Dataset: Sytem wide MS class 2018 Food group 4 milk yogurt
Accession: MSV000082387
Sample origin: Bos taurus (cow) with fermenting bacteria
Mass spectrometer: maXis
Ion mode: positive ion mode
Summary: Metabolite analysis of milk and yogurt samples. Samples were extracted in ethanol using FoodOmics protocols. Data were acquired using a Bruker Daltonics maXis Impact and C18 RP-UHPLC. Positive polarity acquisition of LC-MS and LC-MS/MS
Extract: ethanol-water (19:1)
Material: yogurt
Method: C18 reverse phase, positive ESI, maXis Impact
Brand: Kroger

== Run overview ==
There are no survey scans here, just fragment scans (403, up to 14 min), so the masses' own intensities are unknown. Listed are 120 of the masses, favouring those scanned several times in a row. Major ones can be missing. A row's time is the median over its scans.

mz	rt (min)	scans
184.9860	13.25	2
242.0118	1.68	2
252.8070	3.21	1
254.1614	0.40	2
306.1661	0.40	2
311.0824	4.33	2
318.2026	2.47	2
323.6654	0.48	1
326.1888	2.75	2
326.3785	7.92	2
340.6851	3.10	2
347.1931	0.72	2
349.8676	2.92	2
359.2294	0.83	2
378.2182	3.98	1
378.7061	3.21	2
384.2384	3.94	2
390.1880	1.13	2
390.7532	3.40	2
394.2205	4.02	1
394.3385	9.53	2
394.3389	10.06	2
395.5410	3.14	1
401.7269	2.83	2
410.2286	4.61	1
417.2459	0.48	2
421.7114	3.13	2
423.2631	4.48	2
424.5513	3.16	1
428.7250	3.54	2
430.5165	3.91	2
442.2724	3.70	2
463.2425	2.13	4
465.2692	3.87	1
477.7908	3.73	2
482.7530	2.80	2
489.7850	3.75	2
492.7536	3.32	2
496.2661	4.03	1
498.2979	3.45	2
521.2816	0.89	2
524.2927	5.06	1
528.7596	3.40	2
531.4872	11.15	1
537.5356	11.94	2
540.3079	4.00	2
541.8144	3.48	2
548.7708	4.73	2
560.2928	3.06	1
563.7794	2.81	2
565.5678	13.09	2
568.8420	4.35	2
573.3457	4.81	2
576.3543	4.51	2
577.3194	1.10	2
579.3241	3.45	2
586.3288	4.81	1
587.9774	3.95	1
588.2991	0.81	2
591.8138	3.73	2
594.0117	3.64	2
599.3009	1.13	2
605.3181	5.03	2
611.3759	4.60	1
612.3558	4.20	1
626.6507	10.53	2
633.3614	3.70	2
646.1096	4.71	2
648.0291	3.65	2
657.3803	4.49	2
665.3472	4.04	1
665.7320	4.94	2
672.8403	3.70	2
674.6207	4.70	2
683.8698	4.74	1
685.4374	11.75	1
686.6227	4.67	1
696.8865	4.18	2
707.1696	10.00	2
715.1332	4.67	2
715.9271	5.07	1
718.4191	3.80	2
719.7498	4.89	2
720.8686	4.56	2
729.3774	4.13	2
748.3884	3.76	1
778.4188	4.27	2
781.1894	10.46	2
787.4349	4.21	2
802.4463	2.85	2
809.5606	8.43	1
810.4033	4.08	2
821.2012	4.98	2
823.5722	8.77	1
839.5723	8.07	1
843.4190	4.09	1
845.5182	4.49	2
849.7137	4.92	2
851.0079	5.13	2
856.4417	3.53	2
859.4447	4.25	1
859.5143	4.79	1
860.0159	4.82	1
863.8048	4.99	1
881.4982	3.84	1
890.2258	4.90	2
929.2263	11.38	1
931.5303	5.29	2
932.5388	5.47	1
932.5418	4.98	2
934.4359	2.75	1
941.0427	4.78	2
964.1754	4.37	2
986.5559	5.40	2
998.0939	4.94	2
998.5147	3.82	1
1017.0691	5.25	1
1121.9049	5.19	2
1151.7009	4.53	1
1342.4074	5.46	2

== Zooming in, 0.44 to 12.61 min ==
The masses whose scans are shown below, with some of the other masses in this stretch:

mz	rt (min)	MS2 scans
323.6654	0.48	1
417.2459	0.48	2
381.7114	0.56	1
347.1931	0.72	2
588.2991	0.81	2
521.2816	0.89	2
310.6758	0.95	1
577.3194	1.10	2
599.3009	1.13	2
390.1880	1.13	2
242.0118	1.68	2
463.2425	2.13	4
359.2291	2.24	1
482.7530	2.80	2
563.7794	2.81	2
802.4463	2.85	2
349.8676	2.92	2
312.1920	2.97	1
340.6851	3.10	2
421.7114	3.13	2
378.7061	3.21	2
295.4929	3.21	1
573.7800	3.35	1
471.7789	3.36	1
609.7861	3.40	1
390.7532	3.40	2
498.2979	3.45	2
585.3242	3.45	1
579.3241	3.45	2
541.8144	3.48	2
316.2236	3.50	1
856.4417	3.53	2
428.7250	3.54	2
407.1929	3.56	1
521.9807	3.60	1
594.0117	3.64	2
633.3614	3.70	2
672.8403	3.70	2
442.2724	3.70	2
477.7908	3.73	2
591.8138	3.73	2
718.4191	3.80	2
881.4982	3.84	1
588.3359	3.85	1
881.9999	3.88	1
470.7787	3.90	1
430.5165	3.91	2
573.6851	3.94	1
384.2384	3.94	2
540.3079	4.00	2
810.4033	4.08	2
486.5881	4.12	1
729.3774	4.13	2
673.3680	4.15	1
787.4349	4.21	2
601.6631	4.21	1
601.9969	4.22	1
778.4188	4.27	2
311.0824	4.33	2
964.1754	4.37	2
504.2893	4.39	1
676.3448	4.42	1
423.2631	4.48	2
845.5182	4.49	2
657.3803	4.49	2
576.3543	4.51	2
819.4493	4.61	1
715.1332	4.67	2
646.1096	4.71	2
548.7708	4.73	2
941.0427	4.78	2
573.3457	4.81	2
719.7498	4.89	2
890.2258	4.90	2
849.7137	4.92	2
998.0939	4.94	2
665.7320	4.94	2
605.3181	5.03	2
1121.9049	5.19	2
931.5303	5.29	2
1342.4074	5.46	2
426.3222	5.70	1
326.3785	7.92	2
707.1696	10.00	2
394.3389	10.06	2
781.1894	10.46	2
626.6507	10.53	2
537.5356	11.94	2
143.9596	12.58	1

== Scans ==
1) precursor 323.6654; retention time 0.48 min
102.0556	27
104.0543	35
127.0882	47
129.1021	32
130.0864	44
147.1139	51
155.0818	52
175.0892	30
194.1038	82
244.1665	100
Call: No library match. Formula: undetermined. By mass alone: 102.0556 C4H8NO2+.

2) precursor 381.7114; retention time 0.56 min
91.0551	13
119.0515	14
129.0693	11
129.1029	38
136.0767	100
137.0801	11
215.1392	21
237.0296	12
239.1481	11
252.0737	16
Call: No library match. Formula: undetermined. By mass alone: 136.0767 C8H10NO+, 129.1029 C6H13N2O+, 91.0551 C7H7+. Possible markers: 136.0767 (tyrosine immonium).

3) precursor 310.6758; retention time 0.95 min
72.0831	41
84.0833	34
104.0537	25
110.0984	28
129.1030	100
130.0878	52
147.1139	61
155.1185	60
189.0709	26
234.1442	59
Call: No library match. Formula: undetermined.

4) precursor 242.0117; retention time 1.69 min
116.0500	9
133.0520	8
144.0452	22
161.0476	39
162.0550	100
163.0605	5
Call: Ion formula probably C9H8NO5S+. The call may need more than this one scan.
Annotated peaks: 162.0550: C9H8NO2+ (SO3 lost); 161.0476: C9H7NO2+•; 144.0452: C9H6NO+ (H2O4S lost); 116.0500: C8H6N+ (CH2O5S lost)

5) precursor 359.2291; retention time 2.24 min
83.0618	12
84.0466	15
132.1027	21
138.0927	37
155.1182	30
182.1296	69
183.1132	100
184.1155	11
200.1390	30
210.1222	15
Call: [M+H]+ of C16H30N4O5; a weak lead is Gln-Val-Leu, CC(C)CC(NC(=O)C(NC(=O)C(N)CCC(N)=O)C(C)C)C(=O)O or something close to it. Likely class: Carboxylic acids and derivatives.
Annotated peaks: 183.1132: C9H15N2O2+ (C7H16N2O3 lost); 182.1296: C9H16N3O+ (C7H15NO4 lost); 155.1182: C8H15N2O+; 138.0927: C8H12NO+; 132.1027: C6H14NO2+; 83.0618: C4H7N2+
Ranked candidates for C16H30N4O5 [M+H]+: Gln-Val-Leu, CC(C)CC(NC(=O)C(NC(=O)C(N)CCC(N)=O)C(C)C)C(=O)O, p=0.37; Gln-Val-Ile, CCC(C)C(NC(=O)C(NC(=O)C(N)CCC(N)=O)C(C)C)C(=O)O, p=0.11; not listed, p=0.52

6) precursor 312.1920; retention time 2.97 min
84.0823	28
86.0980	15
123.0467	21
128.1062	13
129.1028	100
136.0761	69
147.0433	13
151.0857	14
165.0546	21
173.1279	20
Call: Ion formula probably C15H26N3O4+. Likely class: Carboxylic acids and derivatives.
Annotated peaks: 165.0546: C7H7N3O2+•; 147.0433: C7H5N3O+•; 136.0761: C8H10NO+ (C7H16N2O3 lost); 129.1028: C6H13N2O+ (C9H13NO3 lost)
Ranked candidates for C15H22N2O4 [M+NH4]+: 2-(6-aminohexanoylamino)-3-(4-hydroxyphenyl)propanoic acid, NCCCCCC(=O)NC(Cc1ccc(O)cc1)C(=O)O, p=0.08; Ile-Tyr, CCC(C)C(N)C(=O)NC(Cc1ccc(O)cc1)C(=O)O, p=0.04; H-Leu-Tyr-OH, CC(C)CC(N)C(=O)NC(Cc1ccc(O)cc1)C(=O)O, p=0.04; not listed, p=0.84

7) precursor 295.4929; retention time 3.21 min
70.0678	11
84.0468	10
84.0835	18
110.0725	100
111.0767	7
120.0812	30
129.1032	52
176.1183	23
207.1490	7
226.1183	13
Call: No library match. Formula: undetermined.

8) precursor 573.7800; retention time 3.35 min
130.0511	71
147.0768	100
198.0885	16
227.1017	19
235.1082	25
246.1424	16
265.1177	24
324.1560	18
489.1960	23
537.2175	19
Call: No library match. Formula: undetermined. By mass alone: 147.0768 C5H11N2O3+, 130.0511 C5H8NO3+.

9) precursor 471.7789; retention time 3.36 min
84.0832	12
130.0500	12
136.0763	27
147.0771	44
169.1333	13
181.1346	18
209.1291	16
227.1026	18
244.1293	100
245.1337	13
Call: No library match. Formula: undetermined. By mass alone: 147.0771 C5H11N2O3+, 130.0500 C5H8NO3+.

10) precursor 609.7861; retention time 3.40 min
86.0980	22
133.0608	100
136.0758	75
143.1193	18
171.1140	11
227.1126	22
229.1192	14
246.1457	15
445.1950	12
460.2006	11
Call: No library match. Formula: undetermined. By mass alone: 171.1140 C8H15N2O2+, 143.1193 C7H15N2O+.

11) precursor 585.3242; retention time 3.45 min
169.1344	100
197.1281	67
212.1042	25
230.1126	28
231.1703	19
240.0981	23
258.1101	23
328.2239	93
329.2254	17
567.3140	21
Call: [M+H]+ of C26H44N6O9; a weak lead is CC(C)CC(NC(=O)C(NC(=O)C1CCCN1C(=O)C(CCC(=O)O)NC(=O)C(N)CCC(N)=O)C(C)C)C(=O)O or something close to it. Likely class: Carboxylic acids and derivatives.
Annotated peaks: 258.1101: C10H16N3O5+; 230.1126: C7H14N6O3+•; 212.1042: C9H14N3O3+; 197.1281: C8H15N5O+•; 169.1344: C9H17N2O+
Ranked candidates for C26H44N6O9 [M+H]+: CC(C)CC(NC(=O)C(NC(=O)C1CCCN1C(=O)C(CCC(=O)O)NC(=O)C(N)CCC(N)=O)C(C)C)C(=O)O, p=0.34; not listed, p=0.66

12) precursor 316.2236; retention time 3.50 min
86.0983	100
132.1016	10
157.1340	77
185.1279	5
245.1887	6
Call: Ion formula probably C15H30N3O4+. A better scan would help confirm this. Some main peaks are unassigned, so the spectrum may be mixed.

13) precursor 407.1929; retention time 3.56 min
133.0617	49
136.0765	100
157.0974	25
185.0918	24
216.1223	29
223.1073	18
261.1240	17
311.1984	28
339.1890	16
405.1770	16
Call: Ion formula probably C19H27N4O6+.
Annotated peaks: 311.1984: C16H27N2O4+ (C3N2O2 lost); 261.1240: C14H17N2O3+ (C5H10N2O3 lost); 157.0974: C7H13N2O2+; 136.0765: C8H10NO+; 133.0617: C4H9N2O3+

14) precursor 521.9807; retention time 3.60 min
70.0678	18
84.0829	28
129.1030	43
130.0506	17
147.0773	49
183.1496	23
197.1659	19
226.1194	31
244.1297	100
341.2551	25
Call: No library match. Formula: undetermined. By mass alone: 147.0773 C5H11N2O3+, 130.0506 C5H8NO3+, 129.1030 C6H13N2O+.

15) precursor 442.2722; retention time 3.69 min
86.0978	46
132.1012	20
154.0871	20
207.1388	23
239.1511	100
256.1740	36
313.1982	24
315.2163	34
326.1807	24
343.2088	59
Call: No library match. Formula: undetermined. By mass alone: 154.0871 C8H12NO2+.

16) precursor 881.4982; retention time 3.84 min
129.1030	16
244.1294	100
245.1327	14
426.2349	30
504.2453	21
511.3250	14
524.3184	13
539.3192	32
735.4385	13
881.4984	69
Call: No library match. Formula: undetermined. By mass alone: 129.1030 C6H13N2O+.

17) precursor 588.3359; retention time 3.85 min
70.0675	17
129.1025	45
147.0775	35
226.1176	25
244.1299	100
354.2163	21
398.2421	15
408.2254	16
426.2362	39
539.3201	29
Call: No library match. Formula: undetermined. By mass alone: 147.0775 C5H11N2O3+.

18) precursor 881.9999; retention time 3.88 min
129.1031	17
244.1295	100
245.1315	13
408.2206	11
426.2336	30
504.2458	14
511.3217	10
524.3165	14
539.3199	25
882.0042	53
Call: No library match. Formula: undetermined. By mass alone: 129.1031 C6H13N2O+.

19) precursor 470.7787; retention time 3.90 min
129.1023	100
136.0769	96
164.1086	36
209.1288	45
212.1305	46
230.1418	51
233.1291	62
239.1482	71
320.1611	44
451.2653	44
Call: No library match. Formula: undetermined. By mass alone: 164.1086 C10H14NO+, 136.0769 C8H10NO+. Possible markers: 136.0769 (tyrosine immonium).

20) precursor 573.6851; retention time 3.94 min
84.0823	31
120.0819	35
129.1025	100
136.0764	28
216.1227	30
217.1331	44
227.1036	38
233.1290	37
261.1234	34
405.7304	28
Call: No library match. Formula: undetermined. By mass alone: 136.0764 C8H10NO+, 120.0819 C8H10N+. Possible markers: 136.0764 (tyrosine immonium), 120.0819 (phenylalanine immonium).

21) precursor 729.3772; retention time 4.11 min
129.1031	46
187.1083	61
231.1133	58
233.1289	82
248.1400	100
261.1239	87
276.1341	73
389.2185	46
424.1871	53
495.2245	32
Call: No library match. Formula: undetermined. By mass alone: 129.1031 C6H13N2O+.

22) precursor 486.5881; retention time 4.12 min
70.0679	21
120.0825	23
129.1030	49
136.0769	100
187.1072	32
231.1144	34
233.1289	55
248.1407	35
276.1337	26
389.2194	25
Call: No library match. Formula: undetermined. By mass alone: 136.0769 C8H10NO+, 129.1030 C6H13N2O+. Possible markers: 136.0769 (tyrosine immonium).

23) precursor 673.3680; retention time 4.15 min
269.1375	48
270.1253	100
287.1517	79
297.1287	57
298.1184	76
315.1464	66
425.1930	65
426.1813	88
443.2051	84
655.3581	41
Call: C32H49N8O8+; most likely C32H48N8O8 as [M+H]+. No structure assigned. Likely class: Polypeptides.
Annotated peaks: 655.3581: C32H47N8O7+ (H2O lost); 443.2051: C21H27N6O5+; 270.1253: C15H16N3O2+; 269.1375: C10H17N6O3+
Ranked candidates for C32H48N8O8 [M+H]+: CC(C)CC(NC(=O)C(NC(=O)C(CCC(N)=O)NC(=O)C(Cc1c[nH]c2ccccc12)NC(=O)C(N)CCC(N)=O)C(C)C)C(=O)O (in silico), p=0.12; not listed, p=0.88

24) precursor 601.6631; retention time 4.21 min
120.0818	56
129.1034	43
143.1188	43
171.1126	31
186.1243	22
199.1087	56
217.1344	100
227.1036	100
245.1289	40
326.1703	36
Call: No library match. Formula: undetermined. By mass alone: 143.1188 C7H15N2O+, 129.1034 C6H13N2O+, 120.0818 C8H10N+. Possible markers: 120.0818 (phenylalanine immonium).

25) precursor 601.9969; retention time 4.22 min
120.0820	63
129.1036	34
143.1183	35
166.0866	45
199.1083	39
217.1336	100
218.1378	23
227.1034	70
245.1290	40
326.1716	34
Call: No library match. Formula: undetermined. By mass alone: 129.1036 C6H13N2O+, 120.0820 C8H10N+. Possible markers: 120.0820 (phenylalanine immonium).

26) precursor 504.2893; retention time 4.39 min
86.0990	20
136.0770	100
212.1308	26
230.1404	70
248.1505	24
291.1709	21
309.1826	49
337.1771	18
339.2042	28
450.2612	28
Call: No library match. Formula: undetermined. Neutral losses: 3 H2O to 450.2612. By mass alone: 136.0770 C8H10NO+. Possible markers: 136.0770 (tyrosine immonium).

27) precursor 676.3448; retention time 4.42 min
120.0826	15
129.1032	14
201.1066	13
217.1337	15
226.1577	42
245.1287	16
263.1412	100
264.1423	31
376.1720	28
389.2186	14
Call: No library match. Formula: undetermined. By mass alone: 129.1032 C6H13N2O+.

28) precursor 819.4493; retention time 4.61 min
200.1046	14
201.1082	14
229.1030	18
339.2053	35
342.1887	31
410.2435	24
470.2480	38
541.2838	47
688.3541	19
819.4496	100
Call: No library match. Formula: undetermined.

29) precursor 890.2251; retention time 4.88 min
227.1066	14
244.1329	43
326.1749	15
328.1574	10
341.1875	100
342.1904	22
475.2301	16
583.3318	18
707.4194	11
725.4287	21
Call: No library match. Formula: undetermined.

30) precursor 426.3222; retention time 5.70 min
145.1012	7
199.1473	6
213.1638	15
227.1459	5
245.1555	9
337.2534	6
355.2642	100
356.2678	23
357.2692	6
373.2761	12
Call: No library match. Formula candidates: C24H44NO5+, score 0.60. The first would be C24H40O5 as [M+NH4]+. If C24H44NO5+: assigned ions: 373.2761 C24H37O3+, 355.2642 C24H35O2+, 337.2534 C24H33O+, 145.1012 C11H13+.

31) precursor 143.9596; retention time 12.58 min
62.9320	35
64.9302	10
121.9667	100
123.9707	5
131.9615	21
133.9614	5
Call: Likely inorganic or metal-containing ion.

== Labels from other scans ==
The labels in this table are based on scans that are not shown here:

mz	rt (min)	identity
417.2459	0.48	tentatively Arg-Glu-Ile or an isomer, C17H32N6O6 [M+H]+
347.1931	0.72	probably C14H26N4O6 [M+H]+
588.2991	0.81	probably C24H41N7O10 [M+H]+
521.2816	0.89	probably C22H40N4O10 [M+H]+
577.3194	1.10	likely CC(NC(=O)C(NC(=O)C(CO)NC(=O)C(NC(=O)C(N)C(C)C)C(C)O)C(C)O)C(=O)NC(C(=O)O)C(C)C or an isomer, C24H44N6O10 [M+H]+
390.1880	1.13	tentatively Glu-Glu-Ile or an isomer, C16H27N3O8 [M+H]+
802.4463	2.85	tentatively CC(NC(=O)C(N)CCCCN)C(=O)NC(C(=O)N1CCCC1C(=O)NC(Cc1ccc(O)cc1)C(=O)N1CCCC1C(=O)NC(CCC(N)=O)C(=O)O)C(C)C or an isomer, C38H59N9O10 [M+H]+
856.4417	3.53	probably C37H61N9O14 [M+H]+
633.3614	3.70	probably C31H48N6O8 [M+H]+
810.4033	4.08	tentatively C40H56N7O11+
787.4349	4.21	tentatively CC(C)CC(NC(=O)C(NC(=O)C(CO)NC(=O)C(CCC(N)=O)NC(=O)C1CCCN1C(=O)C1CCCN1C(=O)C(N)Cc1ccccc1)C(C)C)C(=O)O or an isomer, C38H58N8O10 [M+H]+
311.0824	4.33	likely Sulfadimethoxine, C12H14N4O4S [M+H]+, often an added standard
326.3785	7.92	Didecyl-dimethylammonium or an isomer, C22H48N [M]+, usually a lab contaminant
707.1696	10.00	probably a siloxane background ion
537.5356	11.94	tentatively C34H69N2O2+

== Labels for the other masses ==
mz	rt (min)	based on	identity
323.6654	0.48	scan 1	unassigned
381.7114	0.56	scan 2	unassigned
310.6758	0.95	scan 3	unassigned
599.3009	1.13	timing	probably [M+Na]+ of the molecule that gives 577.3194 (C24H44N6O10)
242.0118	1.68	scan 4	tentatively C9H8NO5S+
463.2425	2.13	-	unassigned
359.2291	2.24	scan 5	tentatively Gln-Val-Leu or an isomer, C16H30N4O5 [M+H]+
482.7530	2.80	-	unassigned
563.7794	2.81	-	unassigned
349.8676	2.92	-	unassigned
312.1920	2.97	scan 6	tentatively C15H26N3O4+
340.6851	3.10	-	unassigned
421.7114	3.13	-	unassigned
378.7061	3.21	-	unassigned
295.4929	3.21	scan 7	unassigned
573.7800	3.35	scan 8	unassigned
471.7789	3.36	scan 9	unassigned
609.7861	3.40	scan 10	unassigned
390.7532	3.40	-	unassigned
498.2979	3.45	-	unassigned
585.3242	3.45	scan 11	tentatively CC(C)CC(NC(=O)C(NC(=O)C1CCCN1C(=O)C(CCC(=O)O)NC(=O)C(N)CCC(N)=O)C(C)C)C(=O)O or an isomer, C26H44N6O9 [M+H]+
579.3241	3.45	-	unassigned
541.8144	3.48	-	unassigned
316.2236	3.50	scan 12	tentatively C15H30N3O4+ (the spectrum may be mixed)
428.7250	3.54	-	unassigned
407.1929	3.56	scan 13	tentatively C19H27N4O6+
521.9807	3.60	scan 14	unassigned
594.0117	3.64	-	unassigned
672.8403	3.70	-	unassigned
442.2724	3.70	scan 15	unassigned
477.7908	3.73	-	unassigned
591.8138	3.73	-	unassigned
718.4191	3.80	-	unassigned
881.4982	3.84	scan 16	unassigned
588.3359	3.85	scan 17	unassigned
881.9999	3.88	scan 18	unassigned
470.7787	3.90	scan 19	unassigned
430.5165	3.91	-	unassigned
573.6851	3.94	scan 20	unassigned
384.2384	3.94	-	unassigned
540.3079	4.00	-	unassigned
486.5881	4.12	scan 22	unassigned
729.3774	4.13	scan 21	unassigned
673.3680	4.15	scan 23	probably C32H48N8O8 [M+H]+
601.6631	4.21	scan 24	unassigned
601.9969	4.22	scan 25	unassigned
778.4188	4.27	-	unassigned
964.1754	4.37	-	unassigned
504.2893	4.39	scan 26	unassigned
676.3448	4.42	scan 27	unassigned
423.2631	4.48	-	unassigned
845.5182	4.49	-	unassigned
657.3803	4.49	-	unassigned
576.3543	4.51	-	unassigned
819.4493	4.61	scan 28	unassigned
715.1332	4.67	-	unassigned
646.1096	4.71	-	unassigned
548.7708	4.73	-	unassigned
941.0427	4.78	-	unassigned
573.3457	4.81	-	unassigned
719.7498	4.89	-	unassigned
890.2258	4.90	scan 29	unassigned
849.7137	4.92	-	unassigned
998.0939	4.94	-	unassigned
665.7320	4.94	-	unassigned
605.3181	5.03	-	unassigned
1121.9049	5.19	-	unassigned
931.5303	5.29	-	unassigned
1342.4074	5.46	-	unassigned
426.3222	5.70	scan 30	unassigned
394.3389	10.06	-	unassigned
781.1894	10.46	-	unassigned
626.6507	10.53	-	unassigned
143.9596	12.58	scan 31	probably an inorganic or metal-containing ion

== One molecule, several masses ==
- At 1.10 min, 2 masses probably come from one molecule, likely CC(NC(=O)C(NC(=O)C(CO)NC(=O)C(NC(=O)C(N)C(C)C)C(C)O)C(C)O)C(=O)NC(C(=O)O)C(C)C or an isomer (C24H44N6O10): 577.3194 [M+H]+ and 599.3009 [M+Na]+.